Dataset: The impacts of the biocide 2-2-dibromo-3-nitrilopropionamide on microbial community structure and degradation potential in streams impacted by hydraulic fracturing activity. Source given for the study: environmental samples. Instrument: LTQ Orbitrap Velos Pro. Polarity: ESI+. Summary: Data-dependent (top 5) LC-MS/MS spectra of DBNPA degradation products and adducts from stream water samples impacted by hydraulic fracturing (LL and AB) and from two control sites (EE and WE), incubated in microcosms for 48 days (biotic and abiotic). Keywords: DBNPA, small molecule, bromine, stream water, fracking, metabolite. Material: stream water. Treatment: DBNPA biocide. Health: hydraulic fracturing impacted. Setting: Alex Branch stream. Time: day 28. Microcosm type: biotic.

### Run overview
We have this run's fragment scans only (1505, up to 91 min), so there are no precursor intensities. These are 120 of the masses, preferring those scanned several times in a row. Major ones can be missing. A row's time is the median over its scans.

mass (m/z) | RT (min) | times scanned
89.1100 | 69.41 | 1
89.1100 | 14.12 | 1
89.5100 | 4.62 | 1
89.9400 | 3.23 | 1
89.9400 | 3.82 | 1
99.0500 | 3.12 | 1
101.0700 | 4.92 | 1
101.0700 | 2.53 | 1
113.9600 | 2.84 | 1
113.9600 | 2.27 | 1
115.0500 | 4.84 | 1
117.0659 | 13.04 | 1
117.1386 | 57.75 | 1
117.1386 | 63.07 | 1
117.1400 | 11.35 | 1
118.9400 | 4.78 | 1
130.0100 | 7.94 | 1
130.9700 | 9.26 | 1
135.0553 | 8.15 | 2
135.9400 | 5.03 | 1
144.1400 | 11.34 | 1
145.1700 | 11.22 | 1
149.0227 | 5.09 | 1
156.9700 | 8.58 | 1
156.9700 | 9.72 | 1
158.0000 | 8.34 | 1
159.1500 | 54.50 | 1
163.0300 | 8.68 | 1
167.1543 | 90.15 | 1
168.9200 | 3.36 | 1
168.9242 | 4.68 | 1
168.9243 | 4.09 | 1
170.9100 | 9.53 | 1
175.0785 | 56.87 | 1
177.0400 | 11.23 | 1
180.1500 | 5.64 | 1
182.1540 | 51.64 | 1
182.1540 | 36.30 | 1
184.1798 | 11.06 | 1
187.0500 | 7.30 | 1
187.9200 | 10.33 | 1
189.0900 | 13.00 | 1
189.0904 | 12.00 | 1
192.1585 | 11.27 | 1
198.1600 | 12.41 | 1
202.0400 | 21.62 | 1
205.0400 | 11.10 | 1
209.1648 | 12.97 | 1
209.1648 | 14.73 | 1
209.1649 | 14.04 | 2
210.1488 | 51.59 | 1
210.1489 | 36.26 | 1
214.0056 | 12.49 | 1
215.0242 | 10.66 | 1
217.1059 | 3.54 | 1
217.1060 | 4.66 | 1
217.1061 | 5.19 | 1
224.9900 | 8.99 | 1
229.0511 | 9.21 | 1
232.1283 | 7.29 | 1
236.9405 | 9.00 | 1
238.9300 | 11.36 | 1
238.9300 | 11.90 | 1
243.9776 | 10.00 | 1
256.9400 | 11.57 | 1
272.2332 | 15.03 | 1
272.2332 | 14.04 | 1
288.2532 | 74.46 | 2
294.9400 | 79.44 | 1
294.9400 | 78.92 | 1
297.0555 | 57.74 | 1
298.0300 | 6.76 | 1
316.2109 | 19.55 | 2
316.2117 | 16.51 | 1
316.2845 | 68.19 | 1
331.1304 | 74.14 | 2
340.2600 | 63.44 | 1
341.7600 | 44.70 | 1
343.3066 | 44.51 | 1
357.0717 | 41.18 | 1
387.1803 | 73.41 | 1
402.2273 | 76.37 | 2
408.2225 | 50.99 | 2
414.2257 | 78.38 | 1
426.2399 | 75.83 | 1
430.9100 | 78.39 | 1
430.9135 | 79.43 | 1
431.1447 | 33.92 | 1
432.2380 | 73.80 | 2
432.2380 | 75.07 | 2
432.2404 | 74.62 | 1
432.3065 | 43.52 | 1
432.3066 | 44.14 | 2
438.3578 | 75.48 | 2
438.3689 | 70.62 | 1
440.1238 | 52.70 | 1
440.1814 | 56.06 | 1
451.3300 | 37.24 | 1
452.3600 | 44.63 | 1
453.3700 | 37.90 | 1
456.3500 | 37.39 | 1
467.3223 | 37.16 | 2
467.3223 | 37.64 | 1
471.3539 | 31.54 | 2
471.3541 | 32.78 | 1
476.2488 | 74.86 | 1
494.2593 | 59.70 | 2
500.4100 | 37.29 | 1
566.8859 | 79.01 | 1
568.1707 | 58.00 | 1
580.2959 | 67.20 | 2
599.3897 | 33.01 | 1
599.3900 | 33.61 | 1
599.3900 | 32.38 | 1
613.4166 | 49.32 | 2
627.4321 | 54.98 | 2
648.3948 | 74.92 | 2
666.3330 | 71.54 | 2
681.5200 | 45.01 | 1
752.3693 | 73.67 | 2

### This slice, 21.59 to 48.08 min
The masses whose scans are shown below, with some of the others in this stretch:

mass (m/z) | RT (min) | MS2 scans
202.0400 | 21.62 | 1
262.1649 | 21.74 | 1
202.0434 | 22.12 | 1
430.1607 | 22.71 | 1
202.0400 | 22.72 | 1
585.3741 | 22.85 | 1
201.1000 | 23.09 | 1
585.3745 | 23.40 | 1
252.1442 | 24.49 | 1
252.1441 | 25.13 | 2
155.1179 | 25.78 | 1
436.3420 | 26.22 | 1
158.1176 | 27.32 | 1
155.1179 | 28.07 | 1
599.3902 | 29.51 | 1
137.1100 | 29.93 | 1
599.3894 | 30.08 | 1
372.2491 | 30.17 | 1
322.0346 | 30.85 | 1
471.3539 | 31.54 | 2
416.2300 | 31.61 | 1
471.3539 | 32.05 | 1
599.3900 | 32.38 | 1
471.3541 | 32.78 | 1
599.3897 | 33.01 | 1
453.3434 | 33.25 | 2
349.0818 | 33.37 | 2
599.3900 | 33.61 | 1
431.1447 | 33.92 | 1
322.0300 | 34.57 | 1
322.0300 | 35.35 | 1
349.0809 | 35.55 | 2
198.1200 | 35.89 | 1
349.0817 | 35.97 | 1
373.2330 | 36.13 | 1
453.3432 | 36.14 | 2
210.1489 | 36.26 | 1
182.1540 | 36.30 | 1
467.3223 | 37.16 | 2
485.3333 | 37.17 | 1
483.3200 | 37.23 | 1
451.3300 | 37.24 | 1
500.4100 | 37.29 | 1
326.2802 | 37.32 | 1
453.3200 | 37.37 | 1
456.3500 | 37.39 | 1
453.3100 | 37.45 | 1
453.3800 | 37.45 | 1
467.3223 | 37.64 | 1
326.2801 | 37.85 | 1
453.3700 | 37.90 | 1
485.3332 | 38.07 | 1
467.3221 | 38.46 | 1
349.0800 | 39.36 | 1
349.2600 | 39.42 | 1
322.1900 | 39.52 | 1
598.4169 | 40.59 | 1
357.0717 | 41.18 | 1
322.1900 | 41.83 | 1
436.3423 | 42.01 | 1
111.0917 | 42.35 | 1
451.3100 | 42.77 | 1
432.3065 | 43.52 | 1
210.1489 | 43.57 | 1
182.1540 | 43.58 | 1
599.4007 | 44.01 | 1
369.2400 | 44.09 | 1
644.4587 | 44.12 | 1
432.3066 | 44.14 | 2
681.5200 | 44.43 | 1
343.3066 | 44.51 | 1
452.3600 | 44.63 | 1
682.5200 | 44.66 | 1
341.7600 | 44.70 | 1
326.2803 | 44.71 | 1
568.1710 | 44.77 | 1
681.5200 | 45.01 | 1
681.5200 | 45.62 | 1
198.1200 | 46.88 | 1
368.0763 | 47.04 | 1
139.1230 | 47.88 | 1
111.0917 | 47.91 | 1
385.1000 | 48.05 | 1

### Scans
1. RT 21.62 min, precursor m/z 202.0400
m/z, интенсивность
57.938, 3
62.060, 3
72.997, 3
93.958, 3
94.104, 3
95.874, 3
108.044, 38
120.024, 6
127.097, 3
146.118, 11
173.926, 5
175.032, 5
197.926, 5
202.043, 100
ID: Low-mass fragments fit 62.060 C2H8NO+. Formula: undetermined. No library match.

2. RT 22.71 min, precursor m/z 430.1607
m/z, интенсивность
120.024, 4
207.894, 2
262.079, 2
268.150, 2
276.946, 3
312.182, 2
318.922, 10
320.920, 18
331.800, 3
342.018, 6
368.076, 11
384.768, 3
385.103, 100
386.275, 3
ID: Precursor loses C2H7N to 385.103. Ranked ion formulas (unconfirmed): C22H28N3O2S2+ 0.11. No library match.

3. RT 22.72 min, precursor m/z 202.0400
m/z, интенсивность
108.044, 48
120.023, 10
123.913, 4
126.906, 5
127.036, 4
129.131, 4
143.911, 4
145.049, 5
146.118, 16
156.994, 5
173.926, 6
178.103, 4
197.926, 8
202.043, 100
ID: Formula: undetermined. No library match.

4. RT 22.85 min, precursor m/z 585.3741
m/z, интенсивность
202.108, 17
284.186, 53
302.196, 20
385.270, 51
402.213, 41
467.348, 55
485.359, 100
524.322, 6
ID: Ion formula probably C30H53N2O9+.

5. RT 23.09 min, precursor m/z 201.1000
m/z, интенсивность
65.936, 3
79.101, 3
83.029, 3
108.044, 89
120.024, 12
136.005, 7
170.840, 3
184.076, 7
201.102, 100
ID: Ranked ion formulas (unconfirmed): C5H18N2O4P+ 0.12. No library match.

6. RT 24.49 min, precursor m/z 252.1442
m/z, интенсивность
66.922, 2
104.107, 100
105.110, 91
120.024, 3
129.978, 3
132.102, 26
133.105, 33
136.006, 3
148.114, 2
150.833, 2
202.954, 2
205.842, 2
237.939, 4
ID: Ion formula probably C10H22NO6+. A better scan would help confirm this.
Candidates for C10H22NO6 [M]+, with the chance of each:
C[N+](C)(C)CCOC(=O)C(O)C(O)C(O)CO (in silico) (0.13)
something else (0.87)

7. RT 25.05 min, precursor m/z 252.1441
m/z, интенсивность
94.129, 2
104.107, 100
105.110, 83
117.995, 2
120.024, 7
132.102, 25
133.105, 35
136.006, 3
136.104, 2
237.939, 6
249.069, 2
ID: Likely formula C10H22NO6 ([M]+, ion C10H22NO6+). A better scan would help confirm this.
Candidates for C10H22NO6 [M]+, with the chance of each:
C[N+](C)(C)CCOC(=O)C(O)C(O)C(O)CO (in silico) (0.14)
something else (0.86)

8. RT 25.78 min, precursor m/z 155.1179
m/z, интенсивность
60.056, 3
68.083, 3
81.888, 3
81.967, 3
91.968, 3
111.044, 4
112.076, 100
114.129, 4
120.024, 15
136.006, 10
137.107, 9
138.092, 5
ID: Assigned product ions: 138.092 C8H12NO+, 137.107 C8H13N2+, 112.076 C6H10NO+. Likely formula C8H14N2O ([M+H]+, ion C8H15N2O+).

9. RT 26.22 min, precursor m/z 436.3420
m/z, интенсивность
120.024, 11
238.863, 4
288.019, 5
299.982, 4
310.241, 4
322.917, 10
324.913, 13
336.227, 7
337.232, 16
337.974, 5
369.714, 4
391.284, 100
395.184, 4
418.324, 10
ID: Precursor loses C2H7N to 391.284. Ion formula probably C26H46NO4+.

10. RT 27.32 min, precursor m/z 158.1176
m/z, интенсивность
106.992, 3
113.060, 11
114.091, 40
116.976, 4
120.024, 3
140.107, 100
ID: Precursor loses H2O to 140.107, C2H7N to 113.060. Assigned ions: 140.107 C8H14NO+, 114.091 C6H12NO+, 113.060 C6H9O2+. Likely formula C8H15NO2 ([M+H]+, ion C8H16NO2+).

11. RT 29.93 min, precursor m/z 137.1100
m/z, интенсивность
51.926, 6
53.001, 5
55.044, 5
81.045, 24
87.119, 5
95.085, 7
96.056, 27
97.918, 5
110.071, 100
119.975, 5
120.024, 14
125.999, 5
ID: Formula: undetermined. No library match.

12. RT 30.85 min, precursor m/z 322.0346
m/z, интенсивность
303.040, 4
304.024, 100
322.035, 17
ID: Precursor loses H2O to 304.024. Ranked ion formulas (unconfirmed): C12H13NNaO6S+ 0.11. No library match.

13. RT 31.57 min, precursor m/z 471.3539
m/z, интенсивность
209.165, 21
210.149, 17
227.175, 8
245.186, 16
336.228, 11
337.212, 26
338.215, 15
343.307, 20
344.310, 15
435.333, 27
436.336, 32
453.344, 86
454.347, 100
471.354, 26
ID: Precursor loses H2O to 453.344, 2 H2O to 435.333. Fragment formulas: 453.344 C24H45N4O4+, 435.333 C24H43N4O3+. Ion formula C24H47N4O5+; adduct and structure open. Class: Fatty Acyls.

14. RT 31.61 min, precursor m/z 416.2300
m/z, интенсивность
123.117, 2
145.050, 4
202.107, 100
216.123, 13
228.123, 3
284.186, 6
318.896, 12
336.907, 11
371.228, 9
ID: Likely formula C20H33NO8 ([M+H]+, ion C20H34NO8+).
Candidates for C20H33NO8 [M+H]+, with the chance of each:
COC(=O)CCC(=O)OC1CC(C)(C)N(CCOC(=O)CCC(=O)O)C(C)(C)C1 (in silico) (0.21)
something else (0.79)

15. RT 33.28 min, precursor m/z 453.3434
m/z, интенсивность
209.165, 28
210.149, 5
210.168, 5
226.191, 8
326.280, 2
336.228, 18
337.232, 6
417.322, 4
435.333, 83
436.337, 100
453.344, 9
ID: Precursor loses H2O to 435.333. Fragments: 435.333 C24H43N4O3+, 209.165 C12H21N2O+. Ion formula C24H45N4O4+; adduct and structure open. Class: Lactams.

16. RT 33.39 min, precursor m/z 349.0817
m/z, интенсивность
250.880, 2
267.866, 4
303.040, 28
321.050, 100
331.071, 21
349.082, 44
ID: Precursor loses H2O to 331.071, C2H4 to 321.050, C2H6O to 303.040. Ranked ion formulas (unconfirmed): C19H13N2O5+ 0.69; C17H18O6P+ 0.16. Top candidate: [M+H]+ of C19H12N2O5. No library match.

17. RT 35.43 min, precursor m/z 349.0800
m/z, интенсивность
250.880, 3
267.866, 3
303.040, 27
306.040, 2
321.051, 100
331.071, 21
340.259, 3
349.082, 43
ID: Precursor loses H2O to 331.071, C2H4 to 321.051, C2H6O to 303.040. Ranked ion formulas (unconfirmed): C19H13N2O5+ 0.31; C18H22BrO2+ 0.14. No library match.

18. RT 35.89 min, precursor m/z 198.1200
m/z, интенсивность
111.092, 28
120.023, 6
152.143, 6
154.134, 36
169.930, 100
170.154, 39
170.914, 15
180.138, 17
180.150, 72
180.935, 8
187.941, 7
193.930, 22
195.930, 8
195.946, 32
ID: Low-mass fragments fit 152.143 C10H18N+. Formula: undetermined. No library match.

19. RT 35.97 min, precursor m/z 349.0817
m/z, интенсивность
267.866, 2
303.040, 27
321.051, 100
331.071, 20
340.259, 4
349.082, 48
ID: Precursor loses H2O to 331.071, C2H4 to 321.051, C2H6O to 303.040. Ranked ion formulas (unconfirmed): C19H13N2O5+ 0.68; C17H18O6P+ 0.16. Top candidate: [M+H]+ of C19H12N2O5. Assuming C19H13N2O5+: peaks explained: 331.071 C19H11N2O4+, 321.051 C17H9N2O5+. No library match.

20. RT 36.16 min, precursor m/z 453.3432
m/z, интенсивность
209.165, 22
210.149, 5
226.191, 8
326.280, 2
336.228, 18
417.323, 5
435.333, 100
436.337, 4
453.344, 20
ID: Precursor loses H2O to 435.333. [M+H]+ of C24H44N4O4; best candidate, uncertain: O=C1CCCCC(=O)NCCCCCCNC(=O)CCCCC(=O)NCCCCCCN1. Class: Lactams.
Candidates for C24H44N4O4 [M+H]+, with the chance of each:
O=C1CCCCC(=O)NCCCCCCNC(=O)CCCCC(=O)NCCCCCCN1 (0.65)
O=C1CCCCCNC(=O)CCCCCNC(=O)CCCCCNC(=O)CCCCCN1 (0.08)
something else (0.27)

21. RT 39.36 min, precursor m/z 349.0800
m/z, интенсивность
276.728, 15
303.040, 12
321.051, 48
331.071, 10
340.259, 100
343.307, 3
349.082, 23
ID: Precursor loses H2O to 331.071, C2H4 to 321.051, C2H6O to 303.040. Formula: undetermined. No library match.

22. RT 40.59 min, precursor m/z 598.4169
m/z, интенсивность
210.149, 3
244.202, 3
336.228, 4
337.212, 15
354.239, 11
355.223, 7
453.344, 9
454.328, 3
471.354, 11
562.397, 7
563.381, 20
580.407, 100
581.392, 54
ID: Fragment formulas: 581.392 C30H53N4O7+, 580.407 C30H54N5O6+, 563.381 C30H51N4O6+, 337.212 C18H29N2O4+. Likely formula C30H55N5O7 ([M+H]+, ion C30H56N5O7+). Class: Fatty Acyls.

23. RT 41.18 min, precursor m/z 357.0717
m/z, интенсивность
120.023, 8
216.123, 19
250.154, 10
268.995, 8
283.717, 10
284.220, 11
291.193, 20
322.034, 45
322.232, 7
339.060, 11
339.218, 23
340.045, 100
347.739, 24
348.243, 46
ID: Precursor loses NH3 to 340.045, H2O to 339.060, H2O + NH3 to 322.034. Formula: undetermined. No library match.

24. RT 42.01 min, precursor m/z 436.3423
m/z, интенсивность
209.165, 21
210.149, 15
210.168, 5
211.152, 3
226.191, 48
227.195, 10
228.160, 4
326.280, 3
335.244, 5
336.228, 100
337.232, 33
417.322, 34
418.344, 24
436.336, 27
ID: Ranked ion formulas (unconfirmed): C26H46NO4+ 0.50. Top candidate: [M+H]+ of C26H45NO4. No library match.

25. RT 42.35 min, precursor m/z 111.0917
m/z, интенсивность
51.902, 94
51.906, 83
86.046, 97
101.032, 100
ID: Ion formula probably C6H11N2+. Much of the strong signal is not assigned to this ion.

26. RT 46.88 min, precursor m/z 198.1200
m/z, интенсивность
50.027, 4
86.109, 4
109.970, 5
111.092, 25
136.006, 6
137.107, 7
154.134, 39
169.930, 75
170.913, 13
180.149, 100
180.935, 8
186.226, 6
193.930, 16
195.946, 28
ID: Low-mass fragments fit 137.107 C8H13N2+. Formula: undetermined. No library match.

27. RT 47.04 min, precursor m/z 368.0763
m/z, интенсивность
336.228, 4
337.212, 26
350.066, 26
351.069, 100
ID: Precursor loses H2O to 350.066. Ranked ion formulas (unconfirmed): C14H19KNO8+ 0.09. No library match.

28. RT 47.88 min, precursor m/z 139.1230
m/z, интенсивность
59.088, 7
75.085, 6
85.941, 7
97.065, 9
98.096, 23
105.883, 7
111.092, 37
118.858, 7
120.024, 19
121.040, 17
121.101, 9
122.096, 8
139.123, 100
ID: Precursor loses NH3 to 122.096, C2H4 to 111.092. Ion formula C8H15N2+; adduct and structure open.

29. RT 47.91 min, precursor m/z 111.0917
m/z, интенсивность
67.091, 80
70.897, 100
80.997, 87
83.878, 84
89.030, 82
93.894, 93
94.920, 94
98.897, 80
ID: Ion formula probably C6H11N2+. Much of the strong signal is not assigned to this ion.

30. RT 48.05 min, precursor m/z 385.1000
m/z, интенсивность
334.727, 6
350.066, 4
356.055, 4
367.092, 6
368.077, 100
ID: Ion formula probably C19H17N2O7+.
Candidates for C19H16N2O7 [M+H]+, with the chance of each:
NC(=O)C1=C(O)C2(O)C(=O)c3c(cc4cccc(O)c4c3O)CC2C(N)C1=O (0.48)
something else (0.52)

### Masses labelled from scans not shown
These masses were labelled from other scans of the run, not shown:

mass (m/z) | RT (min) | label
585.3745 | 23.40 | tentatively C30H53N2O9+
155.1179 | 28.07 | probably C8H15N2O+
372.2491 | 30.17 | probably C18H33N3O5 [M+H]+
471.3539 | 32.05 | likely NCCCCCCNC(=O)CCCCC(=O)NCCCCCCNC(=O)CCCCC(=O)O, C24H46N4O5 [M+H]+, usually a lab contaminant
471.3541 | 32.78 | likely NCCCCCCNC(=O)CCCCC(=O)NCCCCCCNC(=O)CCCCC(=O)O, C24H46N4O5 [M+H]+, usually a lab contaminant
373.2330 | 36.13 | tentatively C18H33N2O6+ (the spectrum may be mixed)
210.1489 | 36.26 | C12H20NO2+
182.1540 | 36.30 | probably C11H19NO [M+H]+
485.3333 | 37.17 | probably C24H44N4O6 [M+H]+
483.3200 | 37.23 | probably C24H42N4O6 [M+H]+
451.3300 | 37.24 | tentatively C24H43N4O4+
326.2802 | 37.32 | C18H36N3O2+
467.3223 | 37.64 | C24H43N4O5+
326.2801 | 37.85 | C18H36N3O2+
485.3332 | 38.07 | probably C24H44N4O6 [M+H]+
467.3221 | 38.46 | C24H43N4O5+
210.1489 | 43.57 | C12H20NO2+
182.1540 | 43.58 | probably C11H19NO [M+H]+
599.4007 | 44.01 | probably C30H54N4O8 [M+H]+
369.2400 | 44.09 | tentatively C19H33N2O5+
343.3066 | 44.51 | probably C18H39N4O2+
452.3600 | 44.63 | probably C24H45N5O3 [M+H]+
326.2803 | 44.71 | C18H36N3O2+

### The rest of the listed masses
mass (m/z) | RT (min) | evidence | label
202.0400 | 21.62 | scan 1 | unassigned
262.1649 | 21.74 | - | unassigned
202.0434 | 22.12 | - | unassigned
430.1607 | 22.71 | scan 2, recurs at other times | unassigned (perhaps background, or a peak's tail)
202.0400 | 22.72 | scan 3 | unassigned
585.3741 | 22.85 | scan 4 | tentatively C30H53N2O9+
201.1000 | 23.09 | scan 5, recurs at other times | unassigned (perhaps background, or a peak's tail)
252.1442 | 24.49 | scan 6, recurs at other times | tentatively C10H22NO6+ (perhaps background, or a peak's tail)
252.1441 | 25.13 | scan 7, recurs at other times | probably C10H22NO6 [M]+ (perhaps background, or a peak's tail)
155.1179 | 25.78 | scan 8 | probably C8H14N2O [M+H]+
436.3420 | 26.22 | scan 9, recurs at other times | tentatively C26H46NO4+ (perhaps background, or a peak's tail)
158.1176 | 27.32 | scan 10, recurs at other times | probably C8H15NO2 [M+H]+ (perhaps background, or a peak's tail)
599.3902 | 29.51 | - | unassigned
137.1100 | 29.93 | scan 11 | unassigned
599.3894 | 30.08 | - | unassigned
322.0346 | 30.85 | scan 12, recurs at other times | unassigned (perhaps background, or a peak's tail)
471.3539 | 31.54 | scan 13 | C24H47N4O5+
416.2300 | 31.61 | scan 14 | probably C20H33NO8 [M+H]+
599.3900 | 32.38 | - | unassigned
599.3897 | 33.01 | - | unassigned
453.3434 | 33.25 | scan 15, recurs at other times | C24H45N4O4+ (perhaps background, or a peak's tail)
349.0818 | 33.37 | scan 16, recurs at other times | unassigned (perhaps background, or a peak's tail)
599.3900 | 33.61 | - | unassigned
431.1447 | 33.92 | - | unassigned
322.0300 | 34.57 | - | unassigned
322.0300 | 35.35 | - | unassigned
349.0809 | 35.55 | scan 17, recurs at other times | unassigned (perhaps background, or a peak's tail)
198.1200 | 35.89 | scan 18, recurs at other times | unassigned (perhaps background, or a peak's tail)
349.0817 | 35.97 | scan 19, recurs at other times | unassigned (perhaps background, or a peak's tail)
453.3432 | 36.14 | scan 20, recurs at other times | tentatively O=C1CCCCC(=O)NCCCCCCNC(=O)CCCCC(=O)NCCCCCCN1, C24H44N4O4 [M+H]+, usually a lab contaminant (perhaps background, or a peak's tail)
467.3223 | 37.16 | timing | probably [M+H-H2O]+ of the molecule that gives 485.3333 (C24H44N4O6)
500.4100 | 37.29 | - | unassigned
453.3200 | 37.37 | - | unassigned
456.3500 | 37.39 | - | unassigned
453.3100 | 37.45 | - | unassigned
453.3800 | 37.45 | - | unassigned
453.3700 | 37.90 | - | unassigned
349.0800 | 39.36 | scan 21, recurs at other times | unassigned (perhaps background, or a peak's tail)
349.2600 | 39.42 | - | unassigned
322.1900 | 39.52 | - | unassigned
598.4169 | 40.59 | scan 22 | probably C30H55N5O7 [M+H]+
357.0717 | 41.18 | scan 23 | unassigned
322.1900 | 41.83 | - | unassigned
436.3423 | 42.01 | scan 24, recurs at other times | unassigned (perhaps background, or a peak's tail)
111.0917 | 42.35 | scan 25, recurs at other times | tentatively C6H11N2+ (the spectrum may be mixed) (perhaps background, or a peak's tail)
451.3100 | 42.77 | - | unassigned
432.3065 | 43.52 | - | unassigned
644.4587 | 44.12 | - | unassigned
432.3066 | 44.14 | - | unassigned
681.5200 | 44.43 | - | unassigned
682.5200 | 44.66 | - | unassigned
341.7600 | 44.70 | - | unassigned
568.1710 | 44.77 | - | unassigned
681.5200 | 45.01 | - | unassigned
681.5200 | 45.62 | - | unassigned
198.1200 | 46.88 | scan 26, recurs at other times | unassigned (perhaps background, or a peak's tail)
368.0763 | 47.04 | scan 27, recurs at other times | unassigned (perhaps background, or a peak's tail)
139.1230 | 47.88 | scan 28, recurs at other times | probably C8H15N2+ (perhaps background, or a peak's tail)
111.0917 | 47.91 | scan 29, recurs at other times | tentatively C6H11N2+ (the spectrum may be mixed) (perhaps background, or a peak's tail)
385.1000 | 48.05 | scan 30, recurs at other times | tentatively C19H17N2O7+ (perhaps background, or a peak's tail)

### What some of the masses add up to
- At 37.17 min, 2 masses probably come from one molecule, C24H44N4O6: 485.3333 [M+H]+ and 467.3223 [M+H-H2O]+.